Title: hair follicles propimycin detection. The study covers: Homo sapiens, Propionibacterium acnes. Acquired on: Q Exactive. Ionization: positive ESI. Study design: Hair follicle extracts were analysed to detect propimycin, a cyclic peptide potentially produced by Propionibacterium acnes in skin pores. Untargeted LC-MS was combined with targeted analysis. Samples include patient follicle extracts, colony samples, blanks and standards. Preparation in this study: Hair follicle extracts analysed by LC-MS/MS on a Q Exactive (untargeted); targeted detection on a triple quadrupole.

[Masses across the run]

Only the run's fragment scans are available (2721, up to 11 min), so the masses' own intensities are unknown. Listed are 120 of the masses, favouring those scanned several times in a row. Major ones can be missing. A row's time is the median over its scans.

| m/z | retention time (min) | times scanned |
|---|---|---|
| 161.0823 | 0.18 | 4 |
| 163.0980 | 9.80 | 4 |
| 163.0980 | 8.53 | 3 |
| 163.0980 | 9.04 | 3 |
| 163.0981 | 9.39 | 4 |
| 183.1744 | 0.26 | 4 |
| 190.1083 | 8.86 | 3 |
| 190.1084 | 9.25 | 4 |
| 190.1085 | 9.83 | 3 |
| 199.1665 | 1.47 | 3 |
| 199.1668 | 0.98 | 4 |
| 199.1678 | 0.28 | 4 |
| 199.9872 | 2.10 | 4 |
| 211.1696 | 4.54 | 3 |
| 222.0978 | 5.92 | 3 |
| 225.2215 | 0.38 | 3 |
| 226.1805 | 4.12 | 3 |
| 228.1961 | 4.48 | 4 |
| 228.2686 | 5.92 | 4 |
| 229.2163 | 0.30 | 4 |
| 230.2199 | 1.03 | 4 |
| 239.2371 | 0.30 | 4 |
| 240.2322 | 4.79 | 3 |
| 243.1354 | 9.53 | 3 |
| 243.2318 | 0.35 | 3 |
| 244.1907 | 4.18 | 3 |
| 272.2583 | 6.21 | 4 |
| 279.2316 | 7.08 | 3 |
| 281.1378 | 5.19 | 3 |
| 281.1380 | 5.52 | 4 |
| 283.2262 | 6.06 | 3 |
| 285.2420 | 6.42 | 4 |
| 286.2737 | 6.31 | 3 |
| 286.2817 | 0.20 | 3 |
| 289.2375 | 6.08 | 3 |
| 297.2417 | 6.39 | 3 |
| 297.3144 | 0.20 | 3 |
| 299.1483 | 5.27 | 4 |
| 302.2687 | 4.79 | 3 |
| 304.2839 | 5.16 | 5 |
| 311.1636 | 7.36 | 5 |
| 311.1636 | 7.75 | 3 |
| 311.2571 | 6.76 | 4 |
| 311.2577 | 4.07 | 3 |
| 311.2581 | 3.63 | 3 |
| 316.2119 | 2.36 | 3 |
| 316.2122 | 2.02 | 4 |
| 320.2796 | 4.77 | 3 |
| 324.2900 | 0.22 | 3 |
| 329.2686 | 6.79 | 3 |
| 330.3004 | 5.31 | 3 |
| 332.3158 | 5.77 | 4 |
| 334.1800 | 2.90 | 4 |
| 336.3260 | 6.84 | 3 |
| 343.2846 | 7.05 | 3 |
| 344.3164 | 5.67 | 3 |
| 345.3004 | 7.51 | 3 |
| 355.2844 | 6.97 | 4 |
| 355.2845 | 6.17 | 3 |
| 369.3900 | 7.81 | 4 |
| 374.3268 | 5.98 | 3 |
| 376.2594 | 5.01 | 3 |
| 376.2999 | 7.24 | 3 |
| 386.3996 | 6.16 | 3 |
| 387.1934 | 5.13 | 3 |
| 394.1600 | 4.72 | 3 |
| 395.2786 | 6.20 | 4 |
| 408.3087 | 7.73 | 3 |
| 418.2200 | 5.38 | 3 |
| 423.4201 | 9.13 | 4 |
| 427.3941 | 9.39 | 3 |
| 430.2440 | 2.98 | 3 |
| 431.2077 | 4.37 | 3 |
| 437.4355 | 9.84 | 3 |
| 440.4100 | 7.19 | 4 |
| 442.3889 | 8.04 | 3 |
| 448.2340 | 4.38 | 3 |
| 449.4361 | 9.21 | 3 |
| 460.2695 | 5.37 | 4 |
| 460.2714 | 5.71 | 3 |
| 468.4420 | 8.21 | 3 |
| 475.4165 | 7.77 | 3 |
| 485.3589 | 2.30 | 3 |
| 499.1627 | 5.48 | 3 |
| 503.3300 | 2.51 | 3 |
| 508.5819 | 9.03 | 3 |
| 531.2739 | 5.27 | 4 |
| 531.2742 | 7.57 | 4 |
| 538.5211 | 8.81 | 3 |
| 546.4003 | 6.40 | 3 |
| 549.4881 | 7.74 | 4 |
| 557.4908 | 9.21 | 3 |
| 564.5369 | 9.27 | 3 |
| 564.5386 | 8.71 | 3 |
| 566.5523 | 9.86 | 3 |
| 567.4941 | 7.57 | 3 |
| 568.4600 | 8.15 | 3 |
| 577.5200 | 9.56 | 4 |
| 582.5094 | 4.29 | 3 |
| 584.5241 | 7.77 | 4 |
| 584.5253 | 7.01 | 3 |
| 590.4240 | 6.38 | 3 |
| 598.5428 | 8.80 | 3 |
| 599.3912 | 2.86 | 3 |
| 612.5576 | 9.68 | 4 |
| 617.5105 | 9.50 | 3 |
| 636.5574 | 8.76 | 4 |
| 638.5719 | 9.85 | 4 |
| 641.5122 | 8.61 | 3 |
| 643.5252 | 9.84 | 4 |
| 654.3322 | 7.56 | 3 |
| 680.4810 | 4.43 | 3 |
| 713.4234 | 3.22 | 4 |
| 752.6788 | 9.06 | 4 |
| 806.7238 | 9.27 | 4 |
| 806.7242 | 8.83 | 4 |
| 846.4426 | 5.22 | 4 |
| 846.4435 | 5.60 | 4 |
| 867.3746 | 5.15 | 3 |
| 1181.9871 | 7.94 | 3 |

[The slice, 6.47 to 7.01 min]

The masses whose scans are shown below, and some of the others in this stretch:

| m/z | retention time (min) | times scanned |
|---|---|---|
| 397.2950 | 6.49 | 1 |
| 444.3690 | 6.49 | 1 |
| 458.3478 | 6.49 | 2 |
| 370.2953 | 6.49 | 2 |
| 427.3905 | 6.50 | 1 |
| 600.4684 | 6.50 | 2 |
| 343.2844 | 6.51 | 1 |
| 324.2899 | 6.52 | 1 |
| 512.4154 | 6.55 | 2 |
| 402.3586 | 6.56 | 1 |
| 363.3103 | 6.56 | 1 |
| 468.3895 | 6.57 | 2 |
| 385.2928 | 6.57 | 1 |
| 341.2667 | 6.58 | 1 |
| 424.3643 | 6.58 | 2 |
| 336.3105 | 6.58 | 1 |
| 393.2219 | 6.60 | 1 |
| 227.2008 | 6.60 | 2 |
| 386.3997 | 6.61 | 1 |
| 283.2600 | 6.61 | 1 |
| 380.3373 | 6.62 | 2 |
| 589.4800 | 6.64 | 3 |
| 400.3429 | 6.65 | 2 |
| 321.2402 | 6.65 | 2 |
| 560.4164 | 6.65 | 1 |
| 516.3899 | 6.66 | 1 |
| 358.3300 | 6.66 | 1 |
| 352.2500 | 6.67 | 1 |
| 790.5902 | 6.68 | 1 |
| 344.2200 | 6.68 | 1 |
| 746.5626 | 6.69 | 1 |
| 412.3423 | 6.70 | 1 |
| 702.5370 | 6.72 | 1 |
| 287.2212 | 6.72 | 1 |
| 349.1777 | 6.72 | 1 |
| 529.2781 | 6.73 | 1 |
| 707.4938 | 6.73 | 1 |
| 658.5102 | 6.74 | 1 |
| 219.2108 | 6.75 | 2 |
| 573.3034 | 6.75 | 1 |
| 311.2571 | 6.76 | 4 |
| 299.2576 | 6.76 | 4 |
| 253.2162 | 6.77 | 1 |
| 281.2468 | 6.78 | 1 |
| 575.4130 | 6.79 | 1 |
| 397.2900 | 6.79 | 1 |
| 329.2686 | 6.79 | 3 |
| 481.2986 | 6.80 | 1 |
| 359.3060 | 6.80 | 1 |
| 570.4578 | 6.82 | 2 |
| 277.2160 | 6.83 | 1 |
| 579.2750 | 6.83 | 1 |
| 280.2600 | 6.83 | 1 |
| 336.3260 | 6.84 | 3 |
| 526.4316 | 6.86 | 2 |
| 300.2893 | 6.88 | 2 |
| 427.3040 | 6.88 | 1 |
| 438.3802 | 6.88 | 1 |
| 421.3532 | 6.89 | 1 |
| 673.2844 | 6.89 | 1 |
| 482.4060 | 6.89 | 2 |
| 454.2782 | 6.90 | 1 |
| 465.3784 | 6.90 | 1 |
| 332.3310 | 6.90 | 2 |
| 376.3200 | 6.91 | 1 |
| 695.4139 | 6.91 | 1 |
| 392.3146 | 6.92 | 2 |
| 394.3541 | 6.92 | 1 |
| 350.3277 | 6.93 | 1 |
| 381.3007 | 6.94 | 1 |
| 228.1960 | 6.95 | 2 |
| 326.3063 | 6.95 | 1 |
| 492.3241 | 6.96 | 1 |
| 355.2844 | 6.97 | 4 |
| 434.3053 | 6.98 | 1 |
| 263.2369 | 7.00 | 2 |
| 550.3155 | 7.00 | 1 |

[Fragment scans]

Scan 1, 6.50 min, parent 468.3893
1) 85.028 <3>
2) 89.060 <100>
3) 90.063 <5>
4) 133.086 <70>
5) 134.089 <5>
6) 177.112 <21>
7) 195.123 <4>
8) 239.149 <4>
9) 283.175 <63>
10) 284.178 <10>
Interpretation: Ion C24H54NO7+, likely [M+NH4]+ of C24H50O7; structure open. Class: Organooxygen compounds.
Chance of each structure for C24H50O7 [M+NH4]+:
  36% Hexaethylene glycol monododecyl ether, CCCCCCCCCCCCOCCOCCOCCOCCOCCOCCO
  5% CCCCCCCCCCC(C)OCCOCCOCCOCCOCCOCCO (in silico)
  59% not listed
Annotated peaks:
  195.123 C8H19O5+
  239.149 C10H23O6+
  283.175 C12H27O7+ (C12H27N lost)

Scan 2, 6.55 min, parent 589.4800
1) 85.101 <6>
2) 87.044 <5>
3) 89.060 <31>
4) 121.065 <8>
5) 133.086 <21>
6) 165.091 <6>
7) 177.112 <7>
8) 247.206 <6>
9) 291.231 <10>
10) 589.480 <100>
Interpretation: Low-mass fragments fit 89.060 C4H9O2+, 87.044 C4H7O2+, 85.101 C6H13+. Often a marker: 89.060 (polyethylene glycol unit); isomers are possible.

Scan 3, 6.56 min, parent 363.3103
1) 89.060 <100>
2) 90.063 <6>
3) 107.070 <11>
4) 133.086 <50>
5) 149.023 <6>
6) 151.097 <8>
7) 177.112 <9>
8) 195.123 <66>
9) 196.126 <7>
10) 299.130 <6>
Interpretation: Ion C20H43O5+, likely [M+H]+ of C20H42O5; structure open. Class: Organooxygen compounds.
Annotated peaks:
  107.070 C4H11O3+
  151.097 C6H15O4+
  195.123 C8H19O5+ (C12H24 lost)

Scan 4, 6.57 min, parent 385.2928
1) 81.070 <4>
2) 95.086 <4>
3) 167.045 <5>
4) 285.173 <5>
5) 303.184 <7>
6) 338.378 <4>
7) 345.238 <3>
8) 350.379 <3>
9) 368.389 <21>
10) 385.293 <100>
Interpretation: Appears at about the same time as scan 3, and the two masses fit one molecule, C20H42O5, as [M+H]+ there and [M+Na]+ here. The ion is then C20H42NaO5+.

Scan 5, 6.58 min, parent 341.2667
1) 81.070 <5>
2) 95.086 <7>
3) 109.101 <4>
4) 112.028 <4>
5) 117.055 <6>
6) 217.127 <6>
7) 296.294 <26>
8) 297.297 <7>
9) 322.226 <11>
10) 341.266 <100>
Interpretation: Low-mass fragments fit 117.055 C5H9O3+, 109.101 C8H13+, 95.086 C7H11+, 81.070 C6H9+.

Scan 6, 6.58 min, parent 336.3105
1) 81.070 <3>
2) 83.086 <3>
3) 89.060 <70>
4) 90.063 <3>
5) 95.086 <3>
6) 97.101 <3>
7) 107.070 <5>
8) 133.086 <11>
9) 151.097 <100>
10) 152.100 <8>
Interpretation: Tentatively Triethylene Glycol Monododecyl Ether, CCCCCCCCCCCCOCCOCCOCCO or a related isomer (C18H38O4, [M+NH4]+). Class: Organooxygen compounds.
Annotated peaks:
  107.070 C4H11O3+
  151.097 C6H15O4+ (C12H27N lost)

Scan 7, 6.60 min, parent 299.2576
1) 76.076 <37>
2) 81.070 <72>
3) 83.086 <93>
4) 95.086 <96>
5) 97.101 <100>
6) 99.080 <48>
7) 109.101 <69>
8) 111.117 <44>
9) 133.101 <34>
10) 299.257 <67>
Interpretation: Ion C18H35O3+, likely [M+H]+ of C18H34O3; structure open.
Chance of each structure for C18H34O3 [M+H]+:
  31% FA 18:1+1O, CCCCCCCCC1OC1CCCCCCCC(=O)O
  5% 10-Oxooctadecanoic acid, CCCCCCCCC(=O)CCCCCCCCC(=O)O
  4% 12-Oxooctadecanoic acid, CCCCCCC(=O)CCCCCCCCCCC(=O)O
  60% not listed
Annotated peaks:
  81.070 C6H9+
  83.086 C6H11+
  95.086 C7H11+
  97.101 C7H13+
  99.080 C6H11O+
  109.101 C8H13+ (C10H22O3 lost)
  111.117 C8H15+ (C10H20O3 lost)
  133.101 C10H13+
  299.257 C18H35O3+ (precursor)

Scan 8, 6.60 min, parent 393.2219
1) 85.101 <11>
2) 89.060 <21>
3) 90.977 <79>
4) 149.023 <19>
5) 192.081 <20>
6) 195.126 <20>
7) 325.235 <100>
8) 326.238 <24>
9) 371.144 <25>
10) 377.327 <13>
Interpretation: Low-mass fragments fit 89.060 C4H9O2+, 85.101 C6H13+. Often a marker: 89.060 (polyethylene glycol unit); isomers are possible.

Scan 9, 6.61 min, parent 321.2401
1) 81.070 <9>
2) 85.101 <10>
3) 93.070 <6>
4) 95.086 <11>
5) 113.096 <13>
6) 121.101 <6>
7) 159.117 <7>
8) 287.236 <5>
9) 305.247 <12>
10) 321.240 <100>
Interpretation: Ion C18H34NaO3+, likely [M+Na]+ of C18H34O3; structure open. This ion alone may not settle the call.
Annotated peaks:
  81.070 C6H9+
  85.101 C6H13+
  93.070 C7H9+
  95.086 C7H11+
  113.096 C7H13O+
  159.117 C12H15+
  321.240 C18H34NaO3+ (precursor)

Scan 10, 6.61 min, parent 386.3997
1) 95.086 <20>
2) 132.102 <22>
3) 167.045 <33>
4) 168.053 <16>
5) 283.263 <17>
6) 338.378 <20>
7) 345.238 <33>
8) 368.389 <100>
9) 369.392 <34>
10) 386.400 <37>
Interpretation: Tentative composition C24H52NO2+.
Annotated peaks:
  95.086 C7H11+
  132.102 C6H14NO2+
  338.378 C23H48N+ (CH4O2 lost)
  368.389 C24H50NO+ (H2O lost)
  386.400 C24H52NO2+ (precursor)

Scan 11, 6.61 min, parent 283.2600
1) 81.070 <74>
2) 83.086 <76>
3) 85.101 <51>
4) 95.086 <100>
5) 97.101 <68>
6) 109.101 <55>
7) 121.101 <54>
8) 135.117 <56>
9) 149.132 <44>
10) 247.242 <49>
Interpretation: Low-mass fragments fit 83.086 C6H11+, 81.070 C6H9+.

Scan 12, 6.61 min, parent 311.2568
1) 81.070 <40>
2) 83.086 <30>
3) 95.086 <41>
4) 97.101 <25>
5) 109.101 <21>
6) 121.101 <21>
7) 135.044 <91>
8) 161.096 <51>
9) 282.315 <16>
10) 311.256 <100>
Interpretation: Composition C19H35O3+; not identified further.
Annotated peaks:
  81.070 C6H9+
  83.086 C6H11+
  95.086 C7H11+
  97.101 C7H13+
  109.101 C8H13+
  161.096 C11H13O+
  311.256 C19H35O3+ (precursor)

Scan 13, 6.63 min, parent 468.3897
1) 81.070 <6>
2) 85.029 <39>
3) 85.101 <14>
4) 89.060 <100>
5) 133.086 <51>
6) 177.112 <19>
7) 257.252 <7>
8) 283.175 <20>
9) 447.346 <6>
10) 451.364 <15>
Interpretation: Ion C24H54NO7+, likely [M+NH4]+ of C24H50O7; structure open. Class: Organooxygen compounds.
Chance of each structure for C24H50O7 [M+NH4]+:
  34% Hexaethylene glycol monododecyl ether, CCCCCCCCCCCCOCCOCCOCCOCCOCCOCCO
  5% CCCCCCCCCCC(C)OCCOCCOCCOCCOCCOCCO (in silico)
  61% not listed
Annotated peaks:
  81.070 C6H9+
  85.029 C4H5O2+
  85.101 C6H13+
  283.175 C12H27O7+ (C12H27N lost)
  451.364 C24H51O7+ (NH3 lost)

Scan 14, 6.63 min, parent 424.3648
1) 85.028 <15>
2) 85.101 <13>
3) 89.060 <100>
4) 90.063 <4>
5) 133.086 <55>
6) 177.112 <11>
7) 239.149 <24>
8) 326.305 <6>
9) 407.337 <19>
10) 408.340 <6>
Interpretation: Tentatively Laureth-5, CCCCCCCCCCCCOCCOCCOCCOCCOCCO or a related isomer (C22H46O6, [M+NH4]+). Class: Organooxygen compounds.
Annotated peaks:
  85.028 C4H5O2+
  85.101 C6H13+
  239.149 C10H23O6+ (C12H27N lost)
  326.305 C20H40NO2+
  407.337 C22H47O6+ (NH3 lost)

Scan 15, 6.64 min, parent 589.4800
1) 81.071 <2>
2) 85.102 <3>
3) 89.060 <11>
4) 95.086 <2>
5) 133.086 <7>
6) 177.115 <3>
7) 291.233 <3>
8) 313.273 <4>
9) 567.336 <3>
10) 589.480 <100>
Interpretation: Low-mass fragments fit 95.086 C7H11+, 89.060 C4H9O2+, 85.102 C6H13+, 81.071 C6H9+. Often a marker: 89.060 (polyethylene glycol unit); isomers are possible.

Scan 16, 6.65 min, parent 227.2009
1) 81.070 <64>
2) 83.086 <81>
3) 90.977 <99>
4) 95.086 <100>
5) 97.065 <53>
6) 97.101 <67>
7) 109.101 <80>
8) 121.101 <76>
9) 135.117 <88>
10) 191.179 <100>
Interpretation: Ion C14H27O2+, likely [M+H]+ of C14H26O2; structure open.
Annotated peaks:
  81.070 C6H9+ (C8H18O2 lost)
  83.086 C6H11+ (C8H16O2 lost)
  95.086 C7H11+ (C7H16O2 lost)
  97.065 C6H9O+ (C8H18O lost)
  97.101 C7H13+ (C7H14O2 lost)
  109.101 C8H13+ (C6H14O2 lost)
  191.179 C14H23+ (2 H2O lost)

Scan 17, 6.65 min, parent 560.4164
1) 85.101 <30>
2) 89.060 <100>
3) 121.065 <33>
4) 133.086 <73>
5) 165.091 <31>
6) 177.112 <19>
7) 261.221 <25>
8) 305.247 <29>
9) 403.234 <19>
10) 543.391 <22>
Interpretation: Ion C30H58NO8+, likely [M+NH4]+ of C30H54O8; structure open.
Annotated peaks:
  85.101 C6H13+
  121.065 C8H9O+
  165.091 C10H13O2+
  261.221 C18H29O+
  305.247 C20H33O2+
  403.234 C20H35O8+ (C10H23N lost)
  543.391 C30H55O8+ (NH3 lost)

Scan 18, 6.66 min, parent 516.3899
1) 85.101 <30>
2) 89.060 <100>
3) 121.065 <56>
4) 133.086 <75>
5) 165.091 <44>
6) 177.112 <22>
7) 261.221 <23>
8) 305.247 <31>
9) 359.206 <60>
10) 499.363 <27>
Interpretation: Tentatively CCCCCCCCCCc1ccc(OCCOCCOCCOCCOCCOCCO)cc1 or a related isomer (C28H50O7, [M+NH4]+). Class: Benzene and substituted derivatives.
Chance of each structure for C28H50O7 [M+NH4]+:
  30% CCCCCCCCCCc1ccc(OCCOCCOCCOCCOCCOCCO)cc1
  3% CCCCCCCC(C)(C)c1ccc(OCCOCCOCCOCCOCCOCCO)cc1 (in silico)
  67% not listed
Annotated peaks:
  85.101 C6H13+
  121.065 C8H9O+
  165.091 C10H13O2+
  261.221 C18H29O+
  359.206 C18H31O7+ (C10H23N lost)
  499.363 C28H51O7+ (NH3 lost)

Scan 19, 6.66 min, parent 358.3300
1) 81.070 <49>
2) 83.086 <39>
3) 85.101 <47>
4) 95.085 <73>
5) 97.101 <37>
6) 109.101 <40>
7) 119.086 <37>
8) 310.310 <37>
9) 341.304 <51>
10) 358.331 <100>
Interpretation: Tentative composition C21H44NO3+.
Annotated peaks:
  81.070 C6H9+
  83.086 C6H11+
  85.101 C6H13+
  95.085 C7H11+
  97.101 C7H13+
  109.101 C8H13+
  119.086 C9H11+
  310.310 C20H40NO+ (CH4O2 lost)
  341.304 C21H41O3+ (NH3 lost)
  358.331 C21H44NO3+ (precursor)

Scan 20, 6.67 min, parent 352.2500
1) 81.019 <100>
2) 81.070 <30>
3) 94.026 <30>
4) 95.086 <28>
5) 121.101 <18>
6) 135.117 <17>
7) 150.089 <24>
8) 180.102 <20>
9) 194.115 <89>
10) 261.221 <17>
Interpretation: Low-mass fragments fit 95.086 C7H11+, 81.070 C6H9+.

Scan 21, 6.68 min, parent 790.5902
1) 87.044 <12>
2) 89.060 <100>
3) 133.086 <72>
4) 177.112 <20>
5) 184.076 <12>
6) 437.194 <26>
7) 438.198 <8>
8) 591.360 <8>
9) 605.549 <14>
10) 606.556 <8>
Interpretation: Low-mass fragments fit 89.060 C4H9O2+, 87.044 C4H7O2+. Often a marker: 89.060 (polyethylene glycol unit); isomers are possible.

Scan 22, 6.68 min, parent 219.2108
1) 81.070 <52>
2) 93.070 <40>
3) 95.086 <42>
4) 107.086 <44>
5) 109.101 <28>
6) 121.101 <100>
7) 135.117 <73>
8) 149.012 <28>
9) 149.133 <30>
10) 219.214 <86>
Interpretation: Ranked ion formulas (unconfirmed): C16H27+ 0.71. Assuming C16H27+: assigned product ions: 109.101 C8H13+, 107.086 C8H11+, 95.086 C7H11+, 93.070 C7H9+, 81.070 C6H9+.

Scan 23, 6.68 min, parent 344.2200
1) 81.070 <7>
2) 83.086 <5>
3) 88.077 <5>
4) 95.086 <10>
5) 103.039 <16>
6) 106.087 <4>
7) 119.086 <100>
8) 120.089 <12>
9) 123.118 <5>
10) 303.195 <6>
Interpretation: Low-mass fragments fit 119.086 C9H11+, 103.039 C4H7O3+, 95.086 C7H11+, 88.077 C4H10NO+, 81.070 C6H9+.

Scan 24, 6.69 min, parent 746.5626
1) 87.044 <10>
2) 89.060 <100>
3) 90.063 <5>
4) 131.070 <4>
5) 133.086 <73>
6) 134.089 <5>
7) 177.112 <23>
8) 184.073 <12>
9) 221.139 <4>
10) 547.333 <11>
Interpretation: Tentative composition C37H80NO13+. Class: Organooxygen compounds.
Chance of each structure for C37H76O13 [M+NH4]+:
  16% CCCCCCCCCCCCCOCCOCCOCCOCCOCCOCCOCCOCCOCCOCCOCCOCCO
  6% CCCCCCCCCCCC(C)OCCOCCOCCOCCOCCOCCOCCOCCOCCOCCOCCOCCO (in silico)
  78% not listed
Annotated peaks:
  87.044 C4H7O2+
  89.060 C4H9O2+
  131.070 C6H11O3+
  133.086 C6H13O3+
  177.112 C8H17O4+
  221.139 C10H21O5+
  547.333 C24H51O13+ (C13H29N lost)

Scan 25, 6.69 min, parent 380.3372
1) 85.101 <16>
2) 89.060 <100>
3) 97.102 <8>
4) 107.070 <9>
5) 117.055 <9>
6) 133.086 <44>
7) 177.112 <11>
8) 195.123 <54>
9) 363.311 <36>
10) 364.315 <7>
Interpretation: Appears at about the same time as scan 3, and together they fit one molecule, C20H42O5, as [M+H]+ there and [M+NH4]+ here. Likely 3,6,9,12-Tetraoxatetracosan-1-ol, CCCCCCCCCCCCOCCOCCOCCOCCO or a close isomer (C20H42O5, [M+NH4]+). Class: Organooxygen compounds.
Annotated peaks:
  85.101 C6H13+
  97.102 C7H13+
  107.070 C4H11O3+
  117.055 C5H9O3+
  195.123 C8H19O5+ (C12H27N lost)
  363.311 C20H43O5+ (NH3 lost)

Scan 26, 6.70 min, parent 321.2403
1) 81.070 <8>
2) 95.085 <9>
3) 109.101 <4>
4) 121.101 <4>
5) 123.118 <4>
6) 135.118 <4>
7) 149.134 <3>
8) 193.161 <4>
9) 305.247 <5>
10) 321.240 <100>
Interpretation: Tentative composition C18H34NaO3+.
Annotated peaks:
  81.070 C6H9+
  95.085 C7H11+
  109.101 C8H13+
  321.240 C18H34NaO3+ (precursor)

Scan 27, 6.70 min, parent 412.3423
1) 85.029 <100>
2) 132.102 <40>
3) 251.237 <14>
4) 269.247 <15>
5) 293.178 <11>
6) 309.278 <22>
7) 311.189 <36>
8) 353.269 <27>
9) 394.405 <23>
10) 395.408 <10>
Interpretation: Tentative composition C24H46NO4+. Class: Fatty Acyls.
Annotated peaks:
  85.029 C4H5O2+
  132.102 C6H14NO2+
  251.237 C17H31O+ (C7H15NO3 lost)
  269.247 C17H33O2+ (C7H13NO2 lost)
  309.278 C20H37O2+ (C4H9NO2 lost)
  353.269 C21H37O4+ (C3H9N lost)

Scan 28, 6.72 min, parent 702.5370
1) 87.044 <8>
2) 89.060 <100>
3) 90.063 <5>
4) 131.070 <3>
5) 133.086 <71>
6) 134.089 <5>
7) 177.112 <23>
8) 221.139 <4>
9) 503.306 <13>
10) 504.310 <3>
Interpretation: Tentative composition C35H76NO12+.
Chance of each structure for C35H72O12 [M+NH4]+:
  41% CCCCCCCCCCCCCOCCOCCOCCOCCOCCOCCOCCOCCOCCOCCOCCO
  59% not listed
Annotated peaks:
  87.044 C4H7O2+
  89.060 C4H9O2+
  133.086 C6H13O3+
  177.112 C8H17O4+
  503.306 C22H47O12+ (C13H29N lost)

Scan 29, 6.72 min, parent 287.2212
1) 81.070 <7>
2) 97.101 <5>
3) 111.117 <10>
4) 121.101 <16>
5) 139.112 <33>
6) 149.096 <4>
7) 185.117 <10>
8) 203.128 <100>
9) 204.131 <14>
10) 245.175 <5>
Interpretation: Ion C16H31O4+, likely [M+H]+ of C16H30O4; structure open. Class: Fatty Acyls.
Annotated peaks:
  81.070 C6H9+
  97.101 C7H13+ (C9H18O4 lost)
  111.117 C8H15+ (C8H16O4 lost)
  139.112 C9H15O+ (C7H16O3 lost)
  185.117 C10H17O3+ (C6H14O lost)
  203.128 C10H19O4+ (C6H12 lost)
  245.175 C13H25O4+ (C3H6 lost)

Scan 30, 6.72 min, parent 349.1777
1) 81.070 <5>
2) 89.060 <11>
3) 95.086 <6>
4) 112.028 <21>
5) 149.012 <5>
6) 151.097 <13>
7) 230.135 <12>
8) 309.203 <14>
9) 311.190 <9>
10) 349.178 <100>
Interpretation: Low-mass fragments fit 95.086 C7H11+, 89.060 C4H9O2+, 81.070 C6H9+. Often a marker: 89.060 (polyethylene glycol unit); isomers are possible.

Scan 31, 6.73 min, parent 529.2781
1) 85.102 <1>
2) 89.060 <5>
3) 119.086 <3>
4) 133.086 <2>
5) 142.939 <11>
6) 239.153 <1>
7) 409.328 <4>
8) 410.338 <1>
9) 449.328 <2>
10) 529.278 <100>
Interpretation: Low-mass fragments fit 133.086 C6H13O3+, 119.086 C9H11+, 89.060 C4H9O2+, 85.102 C6H13+. Often a marker: 133.086 (polyethylene glycol unit), 89.060 (polyethylene glycol unit); isomers are possible.

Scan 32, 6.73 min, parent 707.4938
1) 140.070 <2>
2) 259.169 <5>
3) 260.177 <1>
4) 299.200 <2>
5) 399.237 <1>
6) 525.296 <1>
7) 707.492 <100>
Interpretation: Tentative composition C35H72NaO12+. This ion alone may not settle the call.
Annotated peaks:
  259.169 C17H23O2+
  260.177 C17H24O2+•
  707.492 C35H72NaO12+ (precursor)

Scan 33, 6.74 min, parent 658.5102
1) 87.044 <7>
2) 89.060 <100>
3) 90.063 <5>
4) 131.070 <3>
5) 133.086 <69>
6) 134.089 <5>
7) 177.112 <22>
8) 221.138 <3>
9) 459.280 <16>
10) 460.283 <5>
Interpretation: Ion C33H72NO11+, likely [M+NH4]+ of C33H68O11; structure open. Class: Organooxygen compounds.
Chance of each structure for C33H68O11 [M+NH4]+:
  23% C13-Alcohol-10-ethoxylate, CCCCCCCCCCCCCOCCOCCOCCOCCOCCOCCOCCOCCOCCOCCO
  20% CCCCCCCCCCCC(C)OCCOCCOCCOCCOCCOCCOCCOCCOCCOCCO
  5% CC(C)CCCCCCCCCCOCCOCCOCCOCCOCCOCCOCCOCCOCCOCCO
  52% not listed
Annotated peaks:
  87.044 C4H7O2+
  89.060 C4H9O2+
  133.086 C6H13O3+
  177.112 C8H17O4+
  459.280 C20H43O11+ (C13H29N lost)

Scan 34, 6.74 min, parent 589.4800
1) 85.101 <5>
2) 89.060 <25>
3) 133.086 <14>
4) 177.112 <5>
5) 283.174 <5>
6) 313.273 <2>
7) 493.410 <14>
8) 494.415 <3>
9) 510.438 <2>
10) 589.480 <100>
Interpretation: Tentative composition C35H66NaO5+.
Annotated peaks:
  85.101 C6H13+
  313.273 C19H37O3+
  589.480 C35H66NaO5+ (precursor)

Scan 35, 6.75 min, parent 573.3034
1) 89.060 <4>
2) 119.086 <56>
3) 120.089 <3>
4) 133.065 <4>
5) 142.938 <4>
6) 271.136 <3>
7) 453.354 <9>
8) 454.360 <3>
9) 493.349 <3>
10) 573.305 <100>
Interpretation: Low-mass fragments fit 119.086 C9H11+, 89.060 C4H9O2+.

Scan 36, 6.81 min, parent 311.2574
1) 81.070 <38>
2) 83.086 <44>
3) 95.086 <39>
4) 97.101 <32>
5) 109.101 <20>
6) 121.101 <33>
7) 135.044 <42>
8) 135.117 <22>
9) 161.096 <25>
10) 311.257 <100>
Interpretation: Likely the lipid MG 16:1 (C19H36O4, [M+H-H2O]+).
Annotated peaks:
  81.070 C6H9+
  83.086 C6H11+
  95.086 C7H11+
  97.101 C7H13+
  109.101 C8H13+
  161.096 C11H13O+
  311.257 C19H35O3+ (precursor)

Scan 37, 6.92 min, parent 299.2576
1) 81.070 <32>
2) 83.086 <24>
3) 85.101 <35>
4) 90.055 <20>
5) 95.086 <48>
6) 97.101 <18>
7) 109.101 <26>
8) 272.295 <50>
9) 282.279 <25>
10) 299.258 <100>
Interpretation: Tentative composition C18H35O3+.
Annotated peaks:
  81.070 C6H9+
  83.086 C6H11+
  85.101 C6H13+
  95.086 C7H11+
  97.101 C7H13+
  109.101 C8H13+ (C10H22O3 lost)
  299.258 C18H35O3+ (precursor)

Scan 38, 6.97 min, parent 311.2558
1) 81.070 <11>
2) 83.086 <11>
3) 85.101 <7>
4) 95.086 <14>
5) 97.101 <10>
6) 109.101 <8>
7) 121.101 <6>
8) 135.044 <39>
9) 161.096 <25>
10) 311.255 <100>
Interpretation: Ion C17H36NaO3+, likely [M+Na]+ of C17H36O3; structure open. This ion alone may not settle the call.
Annotated peaks:
  81.070 C6H9+
  83.086 C6H11+
  85.101 C6H13+
  95.086 C7H11+
  97.101 C7H13+
  109.101 C8H13+
  311.255 C17H36NaO3+ (precursor)

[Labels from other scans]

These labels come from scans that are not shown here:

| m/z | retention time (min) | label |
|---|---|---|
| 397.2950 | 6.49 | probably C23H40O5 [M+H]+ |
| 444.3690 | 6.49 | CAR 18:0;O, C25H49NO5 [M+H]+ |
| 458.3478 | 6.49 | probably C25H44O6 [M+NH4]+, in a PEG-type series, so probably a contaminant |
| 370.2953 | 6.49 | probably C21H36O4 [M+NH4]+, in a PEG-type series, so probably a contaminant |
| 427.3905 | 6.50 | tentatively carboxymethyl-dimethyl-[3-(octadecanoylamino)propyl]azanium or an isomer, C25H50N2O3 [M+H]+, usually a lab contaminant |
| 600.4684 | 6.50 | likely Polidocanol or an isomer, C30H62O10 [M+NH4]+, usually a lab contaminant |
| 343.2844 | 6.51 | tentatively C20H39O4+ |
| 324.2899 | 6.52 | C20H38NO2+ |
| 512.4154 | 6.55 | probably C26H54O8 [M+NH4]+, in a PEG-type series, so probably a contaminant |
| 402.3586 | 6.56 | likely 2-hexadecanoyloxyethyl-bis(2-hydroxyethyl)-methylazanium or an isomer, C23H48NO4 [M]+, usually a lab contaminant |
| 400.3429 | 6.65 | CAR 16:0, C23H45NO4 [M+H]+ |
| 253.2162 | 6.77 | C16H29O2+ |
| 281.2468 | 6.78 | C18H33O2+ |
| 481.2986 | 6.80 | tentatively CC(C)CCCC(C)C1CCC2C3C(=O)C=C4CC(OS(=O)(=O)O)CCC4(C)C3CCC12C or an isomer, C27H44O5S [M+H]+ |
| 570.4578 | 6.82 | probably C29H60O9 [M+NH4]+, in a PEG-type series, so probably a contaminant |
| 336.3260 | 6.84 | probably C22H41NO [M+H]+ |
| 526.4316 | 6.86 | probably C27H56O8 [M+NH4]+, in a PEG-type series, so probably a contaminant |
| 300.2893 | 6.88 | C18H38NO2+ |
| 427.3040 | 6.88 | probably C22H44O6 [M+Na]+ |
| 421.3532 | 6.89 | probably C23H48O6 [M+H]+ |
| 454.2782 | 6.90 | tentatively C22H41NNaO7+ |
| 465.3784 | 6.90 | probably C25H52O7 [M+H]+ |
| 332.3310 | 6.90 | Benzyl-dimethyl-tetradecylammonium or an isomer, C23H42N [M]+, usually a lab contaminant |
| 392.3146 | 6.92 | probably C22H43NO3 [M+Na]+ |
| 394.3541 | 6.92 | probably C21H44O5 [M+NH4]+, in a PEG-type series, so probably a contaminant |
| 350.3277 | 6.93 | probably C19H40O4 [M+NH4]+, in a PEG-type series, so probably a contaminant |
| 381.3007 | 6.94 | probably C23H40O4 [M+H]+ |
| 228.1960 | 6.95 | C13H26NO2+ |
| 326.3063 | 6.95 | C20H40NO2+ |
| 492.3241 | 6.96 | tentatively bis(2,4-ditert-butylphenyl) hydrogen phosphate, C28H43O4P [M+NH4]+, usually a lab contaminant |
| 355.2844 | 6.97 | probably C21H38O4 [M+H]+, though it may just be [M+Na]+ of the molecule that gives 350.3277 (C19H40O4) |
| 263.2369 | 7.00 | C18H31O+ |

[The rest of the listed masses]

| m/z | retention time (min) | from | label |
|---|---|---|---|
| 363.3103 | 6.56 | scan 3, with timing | probably [M+H]+ of the molecule that gives 380.3373 (likely 3,6,9,12-Tetraoxatetracosan-1-ol or an isomer), usually a lab contaminant |
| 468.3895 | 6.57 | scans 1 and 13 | probably C24H50O7 [M+NH4]+, in a PEG-type series, so probably a contaminant |
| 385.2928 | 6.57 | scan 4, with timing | probably [M+Na]+ of the molecule that gives 380.3373 (likely 3,6,9,12-Tetraoxatetracosan-1-ol or an isomer), usually a lab contaminant |
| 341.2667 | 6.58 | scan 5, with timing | probably [M+Na]+ of the molecule that gives 336.3105 (tentatively Triethylene Glycol Monododecyl Ether or an isomer), usually a lab contaminant |
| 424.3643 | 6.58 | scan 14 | tentatively Laureth-5 or an isomer, C22H46O6 [M+NH4]+, usually a lab contaminant |
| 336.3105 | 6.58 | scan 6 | tentatively Triethylene Glycol Monododecyl Ether or an isomer, C18H38O4 [M+NH4]+, usually a lab contaminant |
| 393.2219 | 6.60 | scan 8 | no label |
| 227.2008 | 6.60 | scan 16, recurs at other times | probably C14H26O2 [M+H]+ (perhaps background, or a peak's tail) |
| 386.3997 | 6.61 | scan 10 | tentatively C24H52NO2+ |
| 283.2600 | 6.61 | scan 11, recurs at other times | no label (perhaps background, or a peak's tail) |
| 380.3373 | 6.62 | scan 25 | likely 3,6,9,12-Tetraoxatetracosan-1-ol or an isomer, C20H42O5 [M+NH4]+, usually a lab contaminant |
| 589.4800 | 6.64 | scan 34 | tentatively C35H66NaO5+ |
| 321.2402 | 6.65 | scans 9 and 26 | probably C18H34O3 [M+Na]+ |
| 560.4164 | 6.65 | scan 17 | probably C30H54O8 [M+NH4]+ |
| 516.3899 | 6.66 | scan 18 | tentatively CCCCCCCCCCc1ccc(OCCOCCOCCOCCOCCOCCO)cc1 or an isomer, C28H50O7 [M+NH4]+, usually a lab contaminant |
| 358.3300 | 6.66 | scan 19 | tentatively C21H44NO3+ |
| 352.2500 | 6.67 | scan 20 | no label |
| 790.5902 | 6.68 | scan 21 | no label |
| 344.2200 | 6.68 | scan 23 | no label |
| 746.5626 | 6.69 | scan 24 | tentatively C37H80NO13+ |
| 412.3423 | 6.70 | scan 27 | tentatively C24H46NO4+ |
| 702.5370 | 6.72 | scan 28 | tentatively C35H76NO12+ |
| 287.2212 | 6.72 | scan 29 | probably C16H30O4 [M+H]+ |
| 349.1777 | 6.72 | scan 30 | no label |
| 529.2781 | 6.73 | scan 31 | no label |
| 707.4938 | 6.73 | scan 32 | tentatively C35H72NaO12+ |
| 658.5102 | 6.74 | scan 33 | probably C33H68O11 [M+NH4]+ |
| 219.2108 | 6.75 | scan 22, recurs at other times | no label (perhaps background, or a peak's tail) |
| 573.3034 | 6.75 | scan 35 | no label |
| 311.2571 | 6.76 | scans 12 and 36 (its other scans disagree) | likely MG 16:1, C19H36O4 [M+H-H2O]+ |
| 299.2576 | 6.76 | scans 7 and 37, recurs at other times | probably C18H34O3 [M+H]+ (perhaps background, or a peak's tail) |
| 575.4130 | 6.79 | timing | probably [M+Na]+ of the molecule that gives 570.4578 (C29H60O9), in a PEG-type series, so probably a contaminant |
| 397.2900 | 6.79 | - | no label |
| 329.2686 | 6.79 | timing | probably [M+H]+ of the molecule that gives 311.2571 (likely MG 16:1) |
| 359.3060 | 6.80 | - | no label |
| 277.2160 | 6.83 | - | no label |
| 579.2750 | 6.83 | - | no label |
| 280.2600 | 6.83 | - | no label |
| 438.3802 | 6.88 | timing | probably [M+NH4]+ of the molecule that gives 421.3532 (C23H48O6) |
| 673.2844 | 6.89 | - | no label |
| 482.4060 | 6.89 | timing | probably [M+NH4]+ of the molecule that gives 465.3784 (C25H52O7) |
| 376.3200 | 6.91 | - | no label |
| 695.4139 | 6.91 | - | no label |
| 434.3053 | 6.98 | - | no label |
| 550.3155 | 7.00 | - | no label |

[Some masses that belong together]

- At 6.58 min, 2 masses probably come from one molecule, tentatively Triethylene Glycol Monododecyl Ether or an isomer (C18H38O4), usually a lab contaminant: 336.3105 [M+NH4]+ and 341.2667 [M+Na]+.
- At 6.62 min, 3 masses probably come from one molecule, likely 3,6,9,12-Tetraoxatetracosan-1-ol or an isomer (C20H42O5), usually a lab contaminant: 380.3373 [M+NH4]+, 363.3103 [M+H]+ and 385.2928 [M+Na]+.
- At 6.76 min, 2 masses probably come from one molecule, likely MG 16:1 (C19H36O4): 311.2571 [M+H-H2O]+ and 329.2686 [M+H]+.
- At 6.82 min, 2 masses probably come from one molecule, C29H60O9, in a PEG-type series, so probably a contaminant: 570.4578 [M+NH4]+ and 575.4130 [M+Na]+.
- At 6.89 min, 2 masses probably come from one molecule, C23H48O6: 421.3532 [M+H]+ and 438.3802 [M+NH4]+.
- At 6.90 min, 2 masses probably come from one molecule, C25H52O7: 465.3784 [M+H]+ and 482.4060 [M+NH4]+.